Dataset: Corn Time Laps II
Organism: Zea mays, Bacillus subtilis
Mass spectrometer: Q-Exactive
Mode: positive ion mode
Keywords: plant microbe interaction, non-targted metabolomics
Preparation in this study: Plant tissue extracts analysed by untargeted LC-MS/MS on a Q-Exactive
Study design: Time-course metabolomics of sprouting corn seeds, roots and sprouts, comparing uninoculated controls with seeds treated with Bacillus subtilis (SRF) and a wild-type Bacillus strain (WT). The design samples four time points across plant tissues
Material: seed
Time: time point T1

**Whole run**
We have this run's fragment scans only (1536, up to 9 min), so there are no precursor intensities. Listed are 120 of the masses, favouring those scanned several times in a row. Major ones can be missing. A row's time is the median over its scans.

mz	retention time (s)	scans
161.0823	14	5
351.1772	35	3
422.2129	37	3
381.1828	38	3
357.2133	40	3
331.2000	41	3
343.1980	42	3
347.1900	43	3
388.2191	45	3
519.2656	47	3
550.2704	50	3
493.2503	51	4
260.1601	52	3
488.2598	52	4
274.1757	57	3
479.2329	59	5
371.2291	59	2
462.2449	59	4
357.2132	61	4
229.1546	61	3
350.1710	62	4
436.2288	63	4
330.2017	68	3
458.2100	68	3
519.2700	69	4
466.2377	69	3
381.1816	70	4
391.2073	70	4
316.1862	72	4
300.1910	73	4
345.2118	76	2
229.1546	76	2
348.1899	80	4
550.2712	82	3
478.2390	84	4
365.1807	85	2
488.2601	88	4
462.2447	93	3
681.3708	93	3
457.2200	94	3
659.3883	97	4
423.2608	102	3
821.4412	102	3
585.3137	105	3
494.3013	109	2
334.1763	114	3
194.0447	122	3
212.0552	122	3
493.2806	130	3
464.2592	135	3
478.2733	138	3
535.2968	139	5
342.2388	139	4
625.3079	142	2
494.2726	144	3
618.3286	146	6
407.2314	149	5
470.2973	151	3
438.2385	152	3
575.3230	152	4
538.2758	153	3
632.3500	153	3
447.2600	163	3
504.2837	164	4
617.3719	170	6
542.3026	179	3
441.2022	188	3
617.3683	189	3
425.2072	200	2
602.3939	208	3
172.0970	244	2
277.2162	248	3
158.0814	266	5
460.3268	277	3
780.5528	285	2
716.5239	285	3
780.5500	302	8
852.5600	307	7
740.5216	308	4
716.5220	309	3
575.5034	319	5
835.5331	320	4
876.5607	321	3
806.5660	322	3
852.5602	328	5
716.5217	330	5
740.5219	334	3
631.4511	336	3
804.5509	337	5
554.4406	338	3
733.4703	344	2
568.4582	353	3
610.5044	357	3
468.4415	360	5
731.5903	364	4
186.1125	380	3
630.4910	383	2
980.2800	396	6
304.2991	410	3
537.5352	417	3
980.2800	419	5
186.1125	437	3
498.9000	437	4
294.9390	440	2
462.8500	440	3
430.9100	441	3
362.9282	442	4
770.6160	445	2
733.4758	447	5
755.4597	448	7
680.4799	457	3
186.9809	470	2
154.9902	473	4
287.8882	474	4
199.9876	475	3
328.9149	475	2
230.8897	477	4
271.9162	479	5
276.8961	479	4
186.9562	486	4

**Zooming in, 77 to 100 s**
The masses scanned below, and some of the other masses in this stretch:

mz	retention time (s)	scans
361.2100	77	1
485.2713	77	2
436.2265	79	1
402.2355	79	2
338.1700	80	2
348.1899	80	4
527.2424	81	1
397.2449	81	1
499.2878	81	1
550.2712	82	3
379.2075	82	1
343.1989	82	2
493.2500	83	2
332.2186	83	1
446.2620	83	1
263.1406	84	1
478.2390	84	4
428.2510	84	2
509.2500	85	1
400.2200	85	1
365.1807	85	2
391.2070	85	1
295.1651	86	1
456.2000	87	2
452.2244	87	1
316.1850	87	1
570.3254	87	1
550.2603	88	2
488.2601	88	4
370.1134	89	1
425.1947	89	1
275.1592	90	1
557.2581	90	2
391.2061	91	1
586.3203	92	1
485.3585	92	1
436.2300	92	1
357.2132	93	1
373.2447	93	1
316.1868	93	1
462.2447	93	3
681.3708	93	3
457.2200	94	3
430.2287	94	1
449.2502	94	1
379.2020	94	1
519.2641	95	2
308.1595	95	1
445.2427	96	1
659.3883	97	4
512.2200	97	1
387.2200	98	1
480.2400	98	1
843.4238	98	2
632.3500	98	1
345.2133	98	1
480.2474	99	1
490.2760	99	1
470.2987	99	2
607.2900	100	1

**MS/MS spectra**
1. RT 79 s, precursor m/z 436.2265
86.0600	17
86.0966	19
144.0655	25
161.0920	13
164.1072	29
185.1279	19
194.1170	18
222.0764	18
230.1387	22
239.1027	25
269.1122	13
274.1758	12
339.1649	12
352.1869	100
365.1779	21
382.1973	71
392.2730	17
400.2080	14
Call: Neutral losses: 3 H2O to 382.1973, C6H10O5 to 274.1758. By mass alone: 144.0655 C6H10NO3+, 86.0966 C5H12N+, 86.0600 C4H8NO+. Formula candidates: C22H34N3O4S+, score 0.11.

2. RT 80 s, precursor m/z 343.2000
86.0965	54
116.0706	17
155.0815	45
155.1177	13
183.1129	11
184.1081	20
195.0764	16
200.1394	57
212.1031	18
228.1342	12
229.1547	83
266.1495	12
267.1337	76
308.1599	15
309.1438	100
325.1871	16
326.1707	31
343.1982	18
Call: C15H27N4O5+; most likely C15H26N4O5 as [M+H]+. No structure assigned. (p = 0.73).
Assigned peaks:
343.1982 C15H27N4O5+ (precursor)
326.1707 C15H24N3O5+ (NH3 lost)
325.1871 C15H25N4O4+ (H2O lost)
308.1599 C15H22N3O4+ (H2O + NH3 lost)
267.1337 C13H19N2O4+ (C2H8N2O lost)
266.1495 C13H20N3O3+ (C2H7NO2 lost)
229.1547 C11H21N2O3+
228.1342 C10H18N3O3+
212.1031 C9H14N3O3+
200.1394 C9H18N3O2+
195.0764 C9H11N2O3+
184.1081 C8H14N3O2+
183.1129 C9H15N2O2+
155.1177 C8H15N2O+
155.0815 C7H11N2O2+
116.0706 C5H10NO2+
86.0965 C5H12N+

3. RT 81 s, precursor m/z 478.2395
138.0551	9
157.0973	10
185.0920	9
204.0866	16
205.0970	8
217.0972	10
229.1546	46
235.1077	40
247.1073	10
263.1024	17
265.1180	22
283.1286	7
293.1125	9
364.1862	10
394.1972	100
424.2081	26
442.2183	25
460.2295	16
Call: Ion formula probably C20H36N3O10+. (p = 0.64).
Assigned peaks:
460.2295 C20H34N3O9+ (H2O lost)
442.2183 C20H32N3O8+ (2 H2O lost)
424.2081 C20H30N3O7+ (3 H2O lost)
394.1972 C19H28N3O6+
364.1862 C18H26N3O5+
283.1286 C13H19N2O5+
247.1073 C13H15N2O3+
235.1077 C12H15N2O3+
229.1546 C11H21N2O3+
217.0972 C12H13N2O2+
205.0970 C11H13N2O2+
204.0866 C8H14NO5+
185.0920 C8H13N2O3+
157.0973 C7H13N2O2+
138.0551 C7H8NO2+
Candidates for C20H35N3O10 [M+H]+, with the chance of each:
0.06 CC(C)CC(NC(=O)C1CCCN1C(=O)C(CO)NCC(=O)C(O)C(O)C(O)CO)C(=O)O (in silico)
0.04 CCC(C)C(NC(=O)C1CCCN1C(=O)C(CO)NCC(=O)C(O)C(O)C(O)CO)C(=O)O (in silico)
0.90 none of these

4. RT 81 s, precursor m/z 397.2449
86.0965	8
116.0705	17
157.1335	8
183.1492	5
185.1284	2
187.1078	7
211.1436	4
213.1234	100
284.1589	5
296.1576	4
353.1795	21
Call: C19H33N4O5+; most likely C19H32N4O5 as [M+H]+. No structure assigned. (p = 1.00). Likely class: Polypeptides.
Assigned peaks:
353.1795 C16H25N4O5+ (C3H8 lost)
284.1589 C13H22N3O4+
213.1234 C10H17N2O3+
211.1436 C11H19N2O2+
187.1078 C8H15N2O3+
183.1492 C10H19N2O+
157.1335 C8H17N2O+
116.0705 C5H10NO2+
86.0965 C5H12N+
Candidates for C19H32N4O5 [M+H]+, with the chance of each:
0.06 CCC(C)C(N)C(=O)NC(C)C(=O)N1CCCC1C(=O)N1CCCC1C(=O)O (in silico)
0.06 CC(C)CC(N)C(=O)NC(C)C(=O)N1CCCC1C(=O)N1CCCC1C(=O)O (in silico)
0.88 none of these

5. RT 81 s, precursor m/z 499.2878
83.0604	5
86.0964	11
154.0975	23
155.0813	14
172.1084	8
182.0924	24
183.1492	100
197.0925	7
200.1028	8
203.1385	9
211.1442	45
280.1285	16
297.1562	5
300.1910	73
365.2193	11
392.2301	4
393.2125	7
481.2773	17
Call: C22H39N6O7+; most likely C22H38N6O7 as [M+H]+. No structure assigned. (p = 0.99). Likely class: Polypeptides.
Assigned peaks:
481.2773 C22H37N6O6+ (H2O lost)
393.2125 C19H29N4O5+
365.2193 C18H29N4O4+
300.1910 C14H26N3O4+
297.1562 C13H21N4O4+
280.1285 C13H18N3O4+
211.1442 C11H19N2O2+
203.1385 C9H19N2O3+
200.1028 C8H14N3O3+
197.0925 C9H13N2O3+
183.1492 C10H19N2O+
182.0924 C8H12N3O2+
172.1084 C7H14N3O2+
155.0813 C7H11N2O2+
154.0975 C7H12N3O+
86.0964 C5H12N+
83.0604 C4H7N2+
Candidates for C22H38N6O7 [M+H]+, with the chance of each:
0.11 CC(C)CC(NC(=O)C1CCCN1C(=O)C(C)NC(=O)C(N)CCC(N)=O)C(=O)NC(C)C(=O)O (in silico)
0.89 none of these

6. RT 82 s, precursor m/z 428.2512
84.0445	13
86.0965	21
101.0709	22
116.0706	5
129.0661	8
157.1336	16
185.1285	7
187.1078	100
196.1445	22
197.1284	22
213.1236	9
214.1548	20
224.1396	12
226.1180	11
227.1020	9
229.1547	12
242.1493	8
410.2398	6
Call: C19H34N5O6+; most likely C19H33N5O6 as [M+H]+. No structure assigned. (p = 0.71).
Assigned peaks:
410.2398 C19H32N5O5+ (H2O lost)
242.1493 C11H20N3O3+
229.1547 C11H21N2O3+
227.1020 C10H15N2O4+
226.1180 C10H16N3O3+
224.1396 C11H18N3O2+
214.1548 C10H20N3O2+
213.1236 C10H17N2O3+
197.1284 C10H17N2O2+
196.1445 C10H18N3O+
187.1078 C8H15N2O3+
185.1285 C9H17N2O2+
157.1336 C8H17N2O+
129.0661 C5H9N2O2+
116.0706 C5H10NO2+
101.0709 C4H9N2O+
86.0965 C5H12N+
84.0445 C4H6NO+

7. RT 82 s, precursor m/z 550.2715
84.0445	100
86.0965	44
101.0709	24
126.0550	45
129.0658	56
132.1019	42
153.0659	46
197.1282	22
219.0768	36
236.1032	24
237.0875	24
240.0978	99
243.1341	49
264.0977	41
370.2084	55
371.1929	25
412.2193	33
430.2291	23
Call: C22H40N5O11+; most likely C22H39N5O11 as [M+H]+. No structure assigned. (p = 0.78).
Assigned peaks:
370.2084 C16H28N5O5+
264.0977 C12H14N3O4+
243.1341 C11H19N2O4+
240.0978 C10H14N3O4+
237.0875 C11H13N2O4+
236.1032 C11H14N3O3+
219.0768 C11H11N2O3+
197.1282 C10H17N2O2+
153.0659 C7H9N2O2+
132.1019 C6H14NO2+
129.0658 C5H9N2O2+
126.0550 C6H8NO2+
101.0709 C4H9N2O+
86.0965 C5H12N+
84.0445 C4H6NO+

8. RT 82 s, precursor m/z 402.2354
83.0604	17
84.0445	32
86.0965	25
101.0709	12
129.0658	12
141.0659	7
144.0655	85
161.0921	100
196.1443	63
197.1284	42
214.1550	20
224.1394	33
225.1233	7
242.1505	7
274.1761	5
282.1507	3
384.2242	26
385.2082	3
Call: C17H32N5O6+; most likely C17H31N5O6 as [M+H]+. No structure assigned. (p = 1.00). Likely class: Polypeptides.
Assigned peaks:
384.2242 C17H30N5O5+ (H2O lost)
274.1761 C12H24N3O4+
242.1505 C11H20N3O3+
225.1233 C11H17N2O3+
224.1394 C11H18N3O2+
214.1550 C10H20N3O2+
197.1284 C10H17N2O2+
196.1443 C10H18N3O+
161.0921 C6H13N2O3+
144.0655 C6H10NO3+
141.0659 C6H9N2O2+
129.0658 C5H9N2O2+
101.0709 C4H9N2O+
86.0965 C5H12N+
84.0445 C4H6NO+
83.0604 C4H7N2+
Candidates for C17H31N5O6 [M+H]+, with the chance of each:
0.19 COC(=O)C(CCC(N)=O)NC(=O)C(CC(C)C)NC(=O)C(N)CCC(N)=O (in silico)
0.81 none of these

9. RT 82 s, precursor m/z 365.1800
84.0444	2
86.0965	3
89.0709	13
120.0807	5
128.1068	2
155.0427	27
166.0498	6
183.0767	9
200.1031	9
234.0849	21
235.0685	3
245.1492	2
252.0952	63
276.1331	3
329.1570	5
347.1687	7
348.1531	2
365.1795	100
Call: Appears at about the same time as scan 2, and together they fit one molecule, C15H26N4O5, as [M+H]+ there and [M+Na]+ here. So this ion is probably C15H26N4NaO5+.
Assigned peaks:
365.1795 C15H26N4NaO5+ (precursor)
347.1687 C15H24N4NaO4+ (H2O lost)
252.0952 C9H15N3NaO4+
235.0685 C9H12N2NaO4+
234.0849 C9H13N3NaO3+
166.0498 C8H8NO3+
155.0427 C4H8N2NaO3+
120.0807 C8H10N+
89.0709 C3H9N2O+
86.0965 C5H12N+

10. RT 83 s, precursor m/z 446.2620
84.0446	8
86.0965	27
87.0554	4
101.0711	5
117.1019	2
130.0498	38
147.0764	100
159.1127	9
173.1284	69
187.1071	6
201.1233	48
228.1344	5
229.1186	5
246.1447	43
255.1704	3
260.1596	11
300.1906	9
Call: C19H36N5O7+; most likely C19H35N5O7 as [M+H]+. No structure assigned. (p = 0.96).
Assigned peaks:
300.1906 C14H26N3O4+
260.1596 C11H22N3O4+
246.1447 C10H20N3O4+
229.1186 C10H17N2O4+
228.1344 C10H18N3O3+
201.1233 C9H17N2O3+
187.1071 C8H15N2O3+
173.1284 C8H17N2O2+
159.1127 C7H15N2O2+
147.0764 C5H11N2O3+
130.0498 C5H8NO3+
101.0711 C4H9N2O+
86.0965 C5H12N+
84.0446 C4H6NO+

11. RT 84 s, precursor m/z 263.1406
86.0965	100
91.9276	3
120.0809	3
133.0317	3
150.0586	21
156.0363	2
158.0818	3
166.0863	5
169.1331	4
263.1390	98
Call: By mass alone: 86.0965 C5H12N+. Formula candidates: C11H23N2O3S+, score 0.35. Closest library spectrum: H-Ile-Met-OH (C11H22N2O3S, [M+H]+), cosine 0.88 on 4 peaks; too weak to name it.

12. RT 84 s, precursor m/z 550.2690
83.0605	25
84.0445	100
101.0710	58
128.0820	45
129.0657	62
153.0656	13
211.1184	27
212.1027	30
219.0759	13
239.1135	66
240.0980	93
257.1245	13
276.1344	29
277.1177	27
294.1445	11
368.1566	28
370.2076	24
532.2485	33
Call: C22H40N5O11+; most likely C22H39N5O11 as [M+H]+. No structure assigned. This scan alone may not settle the call. (p = 0.72).
Assigned peaks:
368.1566 C14H26NO10+
294.1445 C14H20N3O4+
277.1177 C14H17N2O4+
276.1344 C14H18N3O3+
240.0980 C10H14N3O4+
219.0759 C11H11N2O3+
212.1027 C9H14N3O3+
153.0656 C7H9N2O2+
129.0657 C5H9N2O2+
128.0820 C5H10N3O+
101.0710 C4H9N2O+
84.0445 C4H6NO+
83.0605 C4H7N2+

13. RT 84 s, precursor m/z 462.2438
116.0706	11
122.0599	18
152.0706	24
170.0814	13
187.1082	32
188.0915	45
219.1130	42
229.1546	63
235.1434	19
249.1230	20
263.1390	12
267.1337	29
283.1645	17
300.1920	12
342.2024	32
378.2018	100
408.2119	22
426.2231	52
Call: C20H36N3O9+; most likely C20H35N3O9 as [M+H]+. No structure assigned. This scan alone may not settle the call. (p = 0.80).
Assigned peaks:
426.2231 C20H32N3O7+ (2 H2O lost)
408.2119 C20H30N3O6+ (3 H2O lost)
378.2018 C19H28N3O5+
342.2024 C16H28N3O5+
300.1920 C14H26N3O4+
283.1645 C14H23N2O4+
267.1337 C13H19N2O4+
249.1230 C13H17N2O3+
235.1434 C13H19N2O2+
229.1546 C11H21N2O3+
219.1130 C12H15N2O2+
188.0915 C8H14NO4+
187.1082 C8H15N2O3+
170.0814 C8H12NO3+
152.0706 C8H10NO2+
122.0599 C7H8NO+
116.0706 C5H10NO2+

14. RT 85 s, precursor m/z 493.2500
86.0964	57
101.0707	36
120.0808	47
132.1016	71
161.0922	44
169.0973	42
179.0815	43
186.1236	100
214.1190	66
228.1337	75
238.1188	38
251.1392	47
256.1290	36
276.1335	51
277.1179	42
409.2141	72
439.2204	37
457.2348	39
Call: C20H37N4O10+; most likely C20H36N4O10 as [M+H]+. No structure assigned. This scan alone may not settle the call. (p = 0.72).
Assigned peaks:
439.2204 C20H31N4O7+ (3 H2O lost)
256.1290 C11H18N3O4+
251.1392 C13H19N2O3+
238.1188 C11H16N3O3+
228.1337 C10H18N3O3+
214.1190 C9H16N3O3+
186.1236 C8H16N3O2+
179.0815 C9H11N2O2+
169.0973 C8H13N2O2+
161.0922 C6H13N2O3+
132.1016 C6H14NO2+
120.0808 C8H10N+
101.0707 C4H9N2O+
86.0964 C5H12N+

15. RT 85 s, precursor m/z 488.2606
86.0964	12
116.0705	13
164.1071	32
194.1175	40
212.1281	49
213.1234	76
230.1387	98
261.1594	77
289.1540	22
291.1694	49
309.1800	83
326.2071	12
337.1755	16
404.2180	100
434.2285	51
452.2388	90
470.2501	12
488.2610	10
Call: C22H38N3O9+; most likely C22H37N3O9 as [M+H]+. No structure assigned. (p = 0.85).
Assigned peaks:
488.2610 C22H38N3O9+ (precursor)
470.2501 C22H36N3O8+ (H2O lost)
452.2388 C22H34N3O7+ (2 H2O lost)
434.2285 C22H32N3O6+ (3 H2O lost)
404.2180 C21H30N3O5+
337.1755 C17H25N2O5+
326.2071 C16H28N3O4+
309.1800 C16H25N2O4+
291.1694 C16H23N2O3+
261.1594 C15H21N2O2+
230.1387 C11H20NO4+
213.1234 C10H17N2O3+
212.1281 C11H18NO3+
194.1175 C11H16NO2+
164.1071 C10H14NO+
116.0705 C5H10NO2+
86.0964 C5H12N+
Candidates for C22H37N3O9 [M+H]+, with the chance of each:
0.09 CC(C)CC(NCC(=O)C(O)C(O)C(O)CO)C(=O)N1CCCC1C(=O)N1CCCC1C(=O)O (in silico)
0.05 CCC(C)C(NCC(=O)C(O)C(O)C(O)CO)C(=O)N1CCCC1C(=O)N1CCCC1C(=O)O (in silico)
0.86 none of these

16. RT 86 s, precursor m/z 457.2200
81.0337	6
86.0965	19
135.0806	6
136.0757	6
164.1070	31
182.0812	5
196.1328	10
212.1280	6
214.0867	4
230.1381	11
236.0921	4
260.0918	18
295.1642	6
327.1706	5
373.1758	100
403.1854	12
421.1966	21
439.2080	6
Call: C21H33N2O9+; most likely C21H32N2O9 as [M+H]+. No structure assigned. (p = 0.81). Likely class: Carboxylic acids and derivatives.
Assigned peaks:
439.2080 C21H31N2O8+ (H2O lost)
421.1966 C21H29N2O7+ (2 H2O lost)
403.1854 C21H27N2O6+ (3 H2O lost)
373.1758 C20H25N2O5+
327.1706 C19H23N2O3+
295.1642 C15H23N2O4+
230.1381 C11H20NO4+
214.0867 C13H12NO2+
212.1280 C11H18NO3+
196.1328 C11H18NO2+
182.0812 C9H12NO3+
164.1070 C10H14NO+
136.0757 C8H10NO+
135.0806 C9H11O+
86.0965 C5H12N+
81.0337 C5H5O+

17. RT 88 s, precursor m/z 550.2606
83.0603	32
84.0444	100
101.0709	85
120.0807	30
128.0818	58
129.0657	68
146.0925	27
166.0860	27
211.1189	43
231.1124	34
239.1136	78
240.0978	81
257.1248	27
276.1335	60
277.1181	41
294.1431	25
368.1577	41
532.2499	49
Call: C24H36N7O8+; most likely C24H35N7O8 as [M+H]+. No structure assigned. (p = 0.95). Likely class: Polypeptides.
Assigned peaks:
532.2499 C24H34N7O7+ (H2O lost)
276.1335 C14H18N3O3+
231.1124 C13H15N2O2+
166.0860 C9H12NO2+
146.0925 C5H12N3O2+
129.0657 C5H9N2O2+
128.0818 C5H10N3O+
120.0807 C8H10N+
101.0709 C4H9N2O+
84.0444 C4H6NO+
83.0603 C4H7N2+
Candidates for C24H35N7O8 [M+H]+, with the chance of each:
0.22 NC(=O)CCC(N)C(=O)NC(CCC(N)=O)C(=O)NC(CCC(N)=O)C(=O)NC(Cc1ccccc1)C(=O)O (in silico)
0.78 none of these

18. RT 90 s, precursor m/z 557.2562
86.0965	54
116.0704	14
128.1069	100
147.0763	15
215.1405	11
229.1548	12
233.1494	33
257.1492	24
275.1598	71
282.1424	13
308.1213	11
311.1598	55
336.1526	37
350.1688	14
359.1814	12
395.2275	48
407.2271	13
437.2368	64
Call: Neutral losses: C12H20O10 to 233.1494. By mass alone: 116.0704 C5H10NO2+, 86.0965 C5H12N+.

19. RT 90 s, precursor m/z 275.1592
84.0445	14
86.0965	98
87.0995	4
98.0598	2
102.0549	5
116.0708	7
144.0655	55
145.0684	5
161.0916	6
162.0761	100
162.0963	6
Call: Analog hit: Isoleucylglutamate | CCC(C)C(N)C(=O)NC(CCC(=O)O)C(=O)O | [M+H]+ | delta +14.0157 | +CH2. Formula C12H22N2O5, [M+H]+. Treat the relationship as a lead only.
Assigned peaks:
162.0761 C6H12NO4+
161.0916 C6H13N2O3+
144.0655 C6H10NO3+
116.0708 C5H10NO2+
102.0549 C4H8NO2+
98.0598 C5H8NO+
86.0965 C5H12N+
84.0445 C4H6NO+

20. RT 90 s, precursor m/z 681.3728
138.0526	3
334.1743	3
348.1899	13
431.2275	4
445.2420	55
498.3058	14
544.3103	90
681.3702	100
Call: Ion formula probably C32H50N8NaO7+. (p = 0.61).
Candidates for C32H50N8O7 [M+Na]+, with the chance of each:
0.08 CCC(C)C(N)C(=O)N1CCCC1C(=O)N1CCCC1C(=O)N1CCCC1C(=O)NC(C(=O)NC(Cc1cnc[nH]1)C(=O)O)C(C)C (in silico)
0.06 CC(C)CC(N)C(=O)N1CCCC1C(=O)N1CCCC1C(=O)N1CCCC1C(=O)NC(C(=O)NC(Cc1cnc[nH]1)C(=O)O)C(C)C (in silico)
0.86 none of these

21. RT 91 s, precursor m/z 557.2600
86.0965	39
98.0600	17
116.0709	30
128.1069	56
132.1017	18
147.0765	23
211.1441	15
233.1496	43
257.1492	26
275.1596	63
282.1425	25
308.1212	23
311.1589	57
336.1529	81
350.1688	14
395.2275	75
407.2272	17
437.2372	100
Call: By mass alone: 116.0709 C5H10NO2+, 86.0965 C5H12N+.

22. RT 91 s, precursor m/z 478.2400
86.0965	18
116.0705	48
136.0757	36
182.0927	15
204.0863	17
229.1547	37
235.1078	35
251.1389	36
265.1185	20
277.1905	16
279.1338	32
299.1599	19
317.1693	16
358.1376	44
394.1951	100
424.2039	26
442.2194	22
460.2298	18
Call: Neutral losses: H2O to 460.2298, 2 H2O to 442.2194. By mass alone: 116.0705 C5H10NO2+, 86.0965 C5H12N+.

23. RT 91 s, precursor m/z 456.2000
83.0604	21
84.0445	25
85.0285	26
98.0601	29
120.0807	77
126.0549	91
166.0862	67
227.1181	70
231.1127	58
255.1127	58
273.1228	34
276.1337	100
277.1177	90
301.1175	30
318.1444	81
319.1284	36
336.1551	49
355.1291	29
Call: C20H30N3O9+; most likely C20H29N3O9 as [M+H]+. No structure assigned. This scan alone may not settle the call. (p = 0.71).
Assigned peaks:
355.1291 C19H19N2O5+
336.1551 C16H22N3O5+
319.1284 C16H19N2O5+
318.1444 C16H20N3O4+
301.1175 C13H19NO7+•
277.1177 C14H17N2O4+
276.1337 C14H18N3O3+
273.1228 C15H17N2O3+
231.1127 C13H15N2O2+
227.1181 C14H15N2O+
166.0862 C9H12NO2+
126.0549 C6H8NO2+
120.0807 C8H10N+
98.0601 C5H8NO+
85.0285 C4H5O2+
84.0445 C4H6NO+
83.0604 C4H7N2+

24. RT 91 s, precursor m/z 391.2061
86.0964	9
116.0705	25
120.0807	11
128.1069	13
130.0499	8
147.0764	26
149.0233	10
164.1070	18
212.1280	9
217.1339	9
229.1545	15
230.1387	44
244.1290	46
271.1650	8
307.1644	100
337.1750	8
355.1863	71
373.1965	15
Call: C17H31N2O8+; most likely C17H30N2O8 as [M+H]+. No structure assigned. (p = 0.91). Likely class: Carboxylic acids and derivatives. This scan alone may not settle the call.
Assigned peaks:
373.1965 C17H29N2O7+ (H2O lost)
355.1863 C17H27N2O6+ (2 H2O lost)
337.1750 C17H25N2O5+ (3 H2O lost)
307.1644 C16H23N2O4+
271.1650 C13H23N2O4+
230.1387 C11H20NO4+
229.1545 C11H21N2O3+
212.1280 C11H18NO3+
164.1070 C10H14NO+
149.0233 C8H5O3+
147.0764 C5H11N2O3+
130.0499 C5H8NO3+
128.1069 C7H14NO+
120.0807 C8H10N+
116.0705 C5H10NO2+
86.0964 C5H12N+
Candidates for C17H30N2O8 [M+H]+, with the chance of each:
0.13 CC(C)CC(NCC(=O)C(O)C(O)C(O)CO)C(=O)N1CCCC1C(=O)O (in silico)
0.87 none of these

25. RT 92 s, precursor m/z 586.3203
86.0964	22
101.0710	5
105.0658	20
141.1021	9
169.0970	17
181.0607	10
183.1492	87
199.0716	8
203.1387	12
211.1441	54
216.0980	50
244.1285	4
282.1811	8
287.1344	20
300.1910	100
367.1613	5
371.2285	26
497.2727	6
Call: C25H44N7O9+; most likely C25H43N7O9 as [M+H]+. No structure assigned. (p = 0.77).
Assigned peaks:
497.2727 C22H37N6O7+ (C3H7NO2 lost)
367.1613 C16H23N4O6+
282.1811 C14H24N3O3+
211.1441 C11H19N2O2+
203.1387 C9H19N2O3+
183.1492 C10H19N2O+
181.0607 C8H9N2O3+
169.0970 C8H13N2O2+
141.1021 C7H13N2O+
105.0658 C3H9N2O2+
101.0710 C4H9N2O+
86.0964 C5H12N+

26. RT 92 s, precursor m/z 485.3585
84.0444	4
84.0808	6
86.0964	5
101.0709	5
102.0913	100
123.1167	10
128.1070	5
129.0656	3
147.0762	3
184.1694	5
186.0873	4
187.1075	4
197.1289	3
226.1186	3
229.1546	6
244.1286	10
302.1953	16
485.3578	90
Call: [M+H]+ of C26H48N2O6; best candidate, uncertain: CC1(C)CC(OC(=O)CCC(=O)OC2CC(C)(C)N(CCO)C(C)(C)C2)CC(C)(C)N1CCO. (p = 0.69).
Assigned peaks:
485.3578 C26H49N2O6+ (precursor)
302.1953 C15H28NO5+
229.1546 C11H21N2O3+
187.1075 C8H15N2O3+
184.1694 C11H22NO+
128.1070 C7H14NO+
123.1167 C9H15+
102.0913 C5H12NO+
101.0709 C4H9N2O+
86.0964 C5H12N+
84.0808 C5H10N+
84.0444 C4H6NO+
Candidates for C26H48N2O6 [M+H]+, with the chance of each:
0.69 CC1(C)CC(OC(=O)CCC(=O)OC2CC(C)(C)N(CCO)C(C)(C)C2)CC(C)(C)N1CCO
0.04 CCON1C(C)(C)CC(OC(=O)CCC(=O)OC2CC(C)(C)N(OCC)C(C)(C)C2)CC1(C)C
0.27 none of these

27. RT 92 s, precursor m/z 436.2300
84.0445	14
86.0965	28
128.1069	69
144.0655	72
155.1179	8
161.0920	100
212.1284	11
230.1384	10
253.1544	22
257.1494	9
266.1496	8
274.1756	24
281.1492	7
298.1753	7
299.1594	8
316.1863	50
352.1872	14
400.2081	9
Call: Ion formula probably C18H34N3O9+. (p = 0.63).
Assigned peaks:
400.2081 C18H30N3O7+ (2 H2O lost)
352.1872 C17H26N3O5+
316.1863 C14H26N3O5+
299.1594 C14H23N2O5+
298.1753 C14H24N3O4+
274.1756 C12H24N3O4+
257.1494 C12H21N2O4+
253.1544 C13H21N2O3+
230.1384 C11H20NO4+
212.1284 C11H18NO3+
161.0920 C6H13N2O3+
155.1179 C8H15N2O+
144.0655 C6H10NO3+
128.1069 C7H14NO+
86.0965 C5H12N+
84.0445 C4H6NO+

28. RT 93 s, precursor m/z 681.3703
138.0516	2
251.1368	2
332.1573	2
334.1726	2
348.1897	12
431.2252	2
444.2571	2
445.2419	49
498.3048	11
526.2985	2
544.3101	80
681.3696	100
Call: Ion formula probably C32H50N8NaO7+. (p = 0.61).
Candidates for C32H50N8O7 [M+Na]+, with the chance of each:
0.08 CCC(C)C(N)C(=O)N1CCCC1C(=O)N1CCCC1C(=O)N1CCCC1C(=O)NC(C(=O)NC(Cc1cnc[nH]1)C(=O)O)C(C)C (in silico)
0.06 CC(C)CC(N)C(=O)N1CCCC1C(=O)N1CCCC1C(=O)N1CCCC1C(=O)NC(C(=O)NC(Cc1cnc[nH]1)C(=O)O)C(C)C (in silico)
0.86 none of these

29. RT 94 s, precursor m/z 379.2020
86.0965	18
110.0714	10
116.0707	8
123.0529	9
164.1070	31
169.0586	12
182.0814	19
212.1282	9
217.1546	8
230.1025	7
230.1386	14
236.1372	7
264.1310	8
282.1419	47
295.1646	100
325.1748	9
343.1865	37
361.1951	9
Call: By mass alone: 116.0707 C5H10NO2+, 86.0965 C5H12N+.

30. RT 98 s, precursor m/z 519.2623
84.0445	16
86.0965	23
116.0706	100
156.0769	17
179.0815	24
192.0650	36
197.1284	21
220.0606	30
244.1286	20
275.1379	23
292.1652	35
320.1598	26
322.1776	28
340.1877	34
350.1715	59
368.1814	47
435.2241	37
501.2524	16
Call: Ion formula probably C22H39N4O10+. (p = 0.52).
Assigned peaks:
501.2524 C22H37N4O9+ (H2O lost)
368.1814 C17H26N3O6+
350.1715 C19H26O6+•
340.1877 C16H26N3O5+
292.1652 C15H22N3O3+
275.1379 C15H19N2O3+
244.1286 C10H18N3O4+
220.0606 C11H10NO4+
197.1284 C10H17N2O2+
192.0650 C10H10NO3+
179.0815 C9H11N2O2+
156.0769 C6H10N3O2+
116.0706 C5H10NO2+
86.0965 C5H12N+
84.0445 C4H6NO+
Candidates for C22H38N4O10 [M+H]+, with the chance of each:
0.12 CC(C)CC(NC(=O)C(CCC(N)=O)NCC(=O)C(O)C(O)C(O)CO)C(=O)N1CCCC1C(=O)O (in silico)
0.88 none of these

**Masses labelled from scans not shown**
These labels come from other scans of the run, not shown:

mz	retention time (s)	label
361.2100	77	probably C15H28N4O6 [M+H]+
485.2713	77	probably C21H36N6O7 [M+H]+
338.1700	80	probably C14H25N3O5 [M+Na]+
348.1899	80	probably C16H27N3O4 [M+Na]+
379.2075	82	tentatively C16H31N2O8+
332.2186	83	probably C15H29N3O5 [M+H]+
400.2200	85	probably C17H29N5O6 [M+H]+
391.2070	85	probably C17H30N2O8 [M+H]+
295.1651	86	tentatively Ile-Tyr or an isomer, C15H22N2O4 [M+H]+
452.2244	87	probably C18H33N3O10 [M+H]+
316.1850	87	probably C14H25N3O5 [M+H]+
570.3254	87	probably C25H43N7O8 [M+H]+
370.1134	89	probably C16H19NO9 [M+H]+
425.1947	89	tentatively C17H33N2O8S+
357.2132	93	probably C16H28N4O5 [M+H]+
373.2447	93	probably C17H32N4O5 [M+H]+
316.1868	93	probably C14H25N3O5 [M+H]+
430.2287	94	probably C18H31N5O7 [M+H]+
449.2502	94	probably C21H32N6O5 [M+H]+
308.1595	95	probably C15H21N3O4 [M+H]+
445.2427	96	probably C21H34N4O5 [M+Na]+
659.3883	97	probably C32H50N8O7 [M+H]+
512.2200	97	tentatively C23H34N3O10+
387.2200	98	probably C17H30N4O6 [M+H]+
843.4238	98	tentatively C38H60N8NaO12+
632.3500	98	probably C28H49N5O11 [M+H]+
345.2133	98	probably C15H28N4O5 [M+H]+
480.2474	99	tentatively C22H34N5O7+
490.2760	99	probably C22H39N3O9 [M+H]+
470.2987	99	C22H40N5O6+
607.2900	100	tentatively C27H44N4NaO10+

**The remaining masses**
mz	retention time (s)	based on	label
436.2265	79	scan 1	unknown
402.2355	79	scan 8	probably C17H31N5O6 [M+H]+
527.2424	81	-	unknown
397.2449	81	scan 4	probably C19H32N4O5 [M+H]+
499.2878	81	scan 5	probably C22H38N6O7 [M+H]+
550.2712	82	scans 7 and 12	probably C22H39N5O11 [M+H]+
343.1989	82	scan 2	probably C15H26N4O5 [M+H]+
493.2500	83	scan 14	probably C20H36N4O10 [M+H]+
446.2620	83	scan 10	probably C19H35N5O7 [M+H]+
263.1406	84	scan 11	unknown
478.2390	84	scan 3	tentatively C20H36N3O10+
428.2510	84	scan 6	probably C19H33N5O6 [M+H]+
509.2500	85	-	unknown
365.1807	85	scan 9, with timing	probably [M+Na]+ of the molecule that gives 343.1989 (C15H26N4O5)
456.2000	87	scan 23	probably C20H29N3O9 [M+H]+
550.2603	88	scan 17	probably C24H35N7O8 [M+H]+
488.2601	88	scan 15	probably C22H37N3O9 [M+H]+
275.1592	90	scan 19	probably C12H22N2O5 [M+H]+
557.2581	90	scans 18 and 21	unknown
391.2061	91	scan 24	probably C17H30N2O8 [M+H]+
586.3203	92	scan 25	probably C25H43N7O9 [M+H]+
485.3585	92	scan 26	tentatively CC1(C)CC(OC(=O)CCC(=O)OC2CC(C)(C)N(CCO)C(C)(C)C2)CC(C)(C)N1CCO, C26H48N2O6 [M+H]+, usually a lab contaminant
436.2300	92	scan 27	tentatively C18H34N3O9+
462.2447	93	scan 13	probably C20H35N3O9 [M+H]+
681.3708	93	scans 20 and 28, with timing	probably [M+Na]+ of the molecule that gives 659.3883 (C32H50N8O7)
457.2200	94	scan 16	probably C21H32N2O9 [M+H]+
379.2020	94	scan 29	unknown
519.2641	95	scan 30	tentatively C22H39N4O10+
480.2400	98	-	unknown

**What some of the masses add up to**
- At 82 s, 2 masses probably come from one molecule, C15H26N4O5: 343.1989 [M+H]+ and 365.1807 [M+Na]+.
- At 97 s, 2 masses probably come from one molecule, C32H50N8O7: 659.3883 [M+H]+ and 681.3708 [M+Na]+.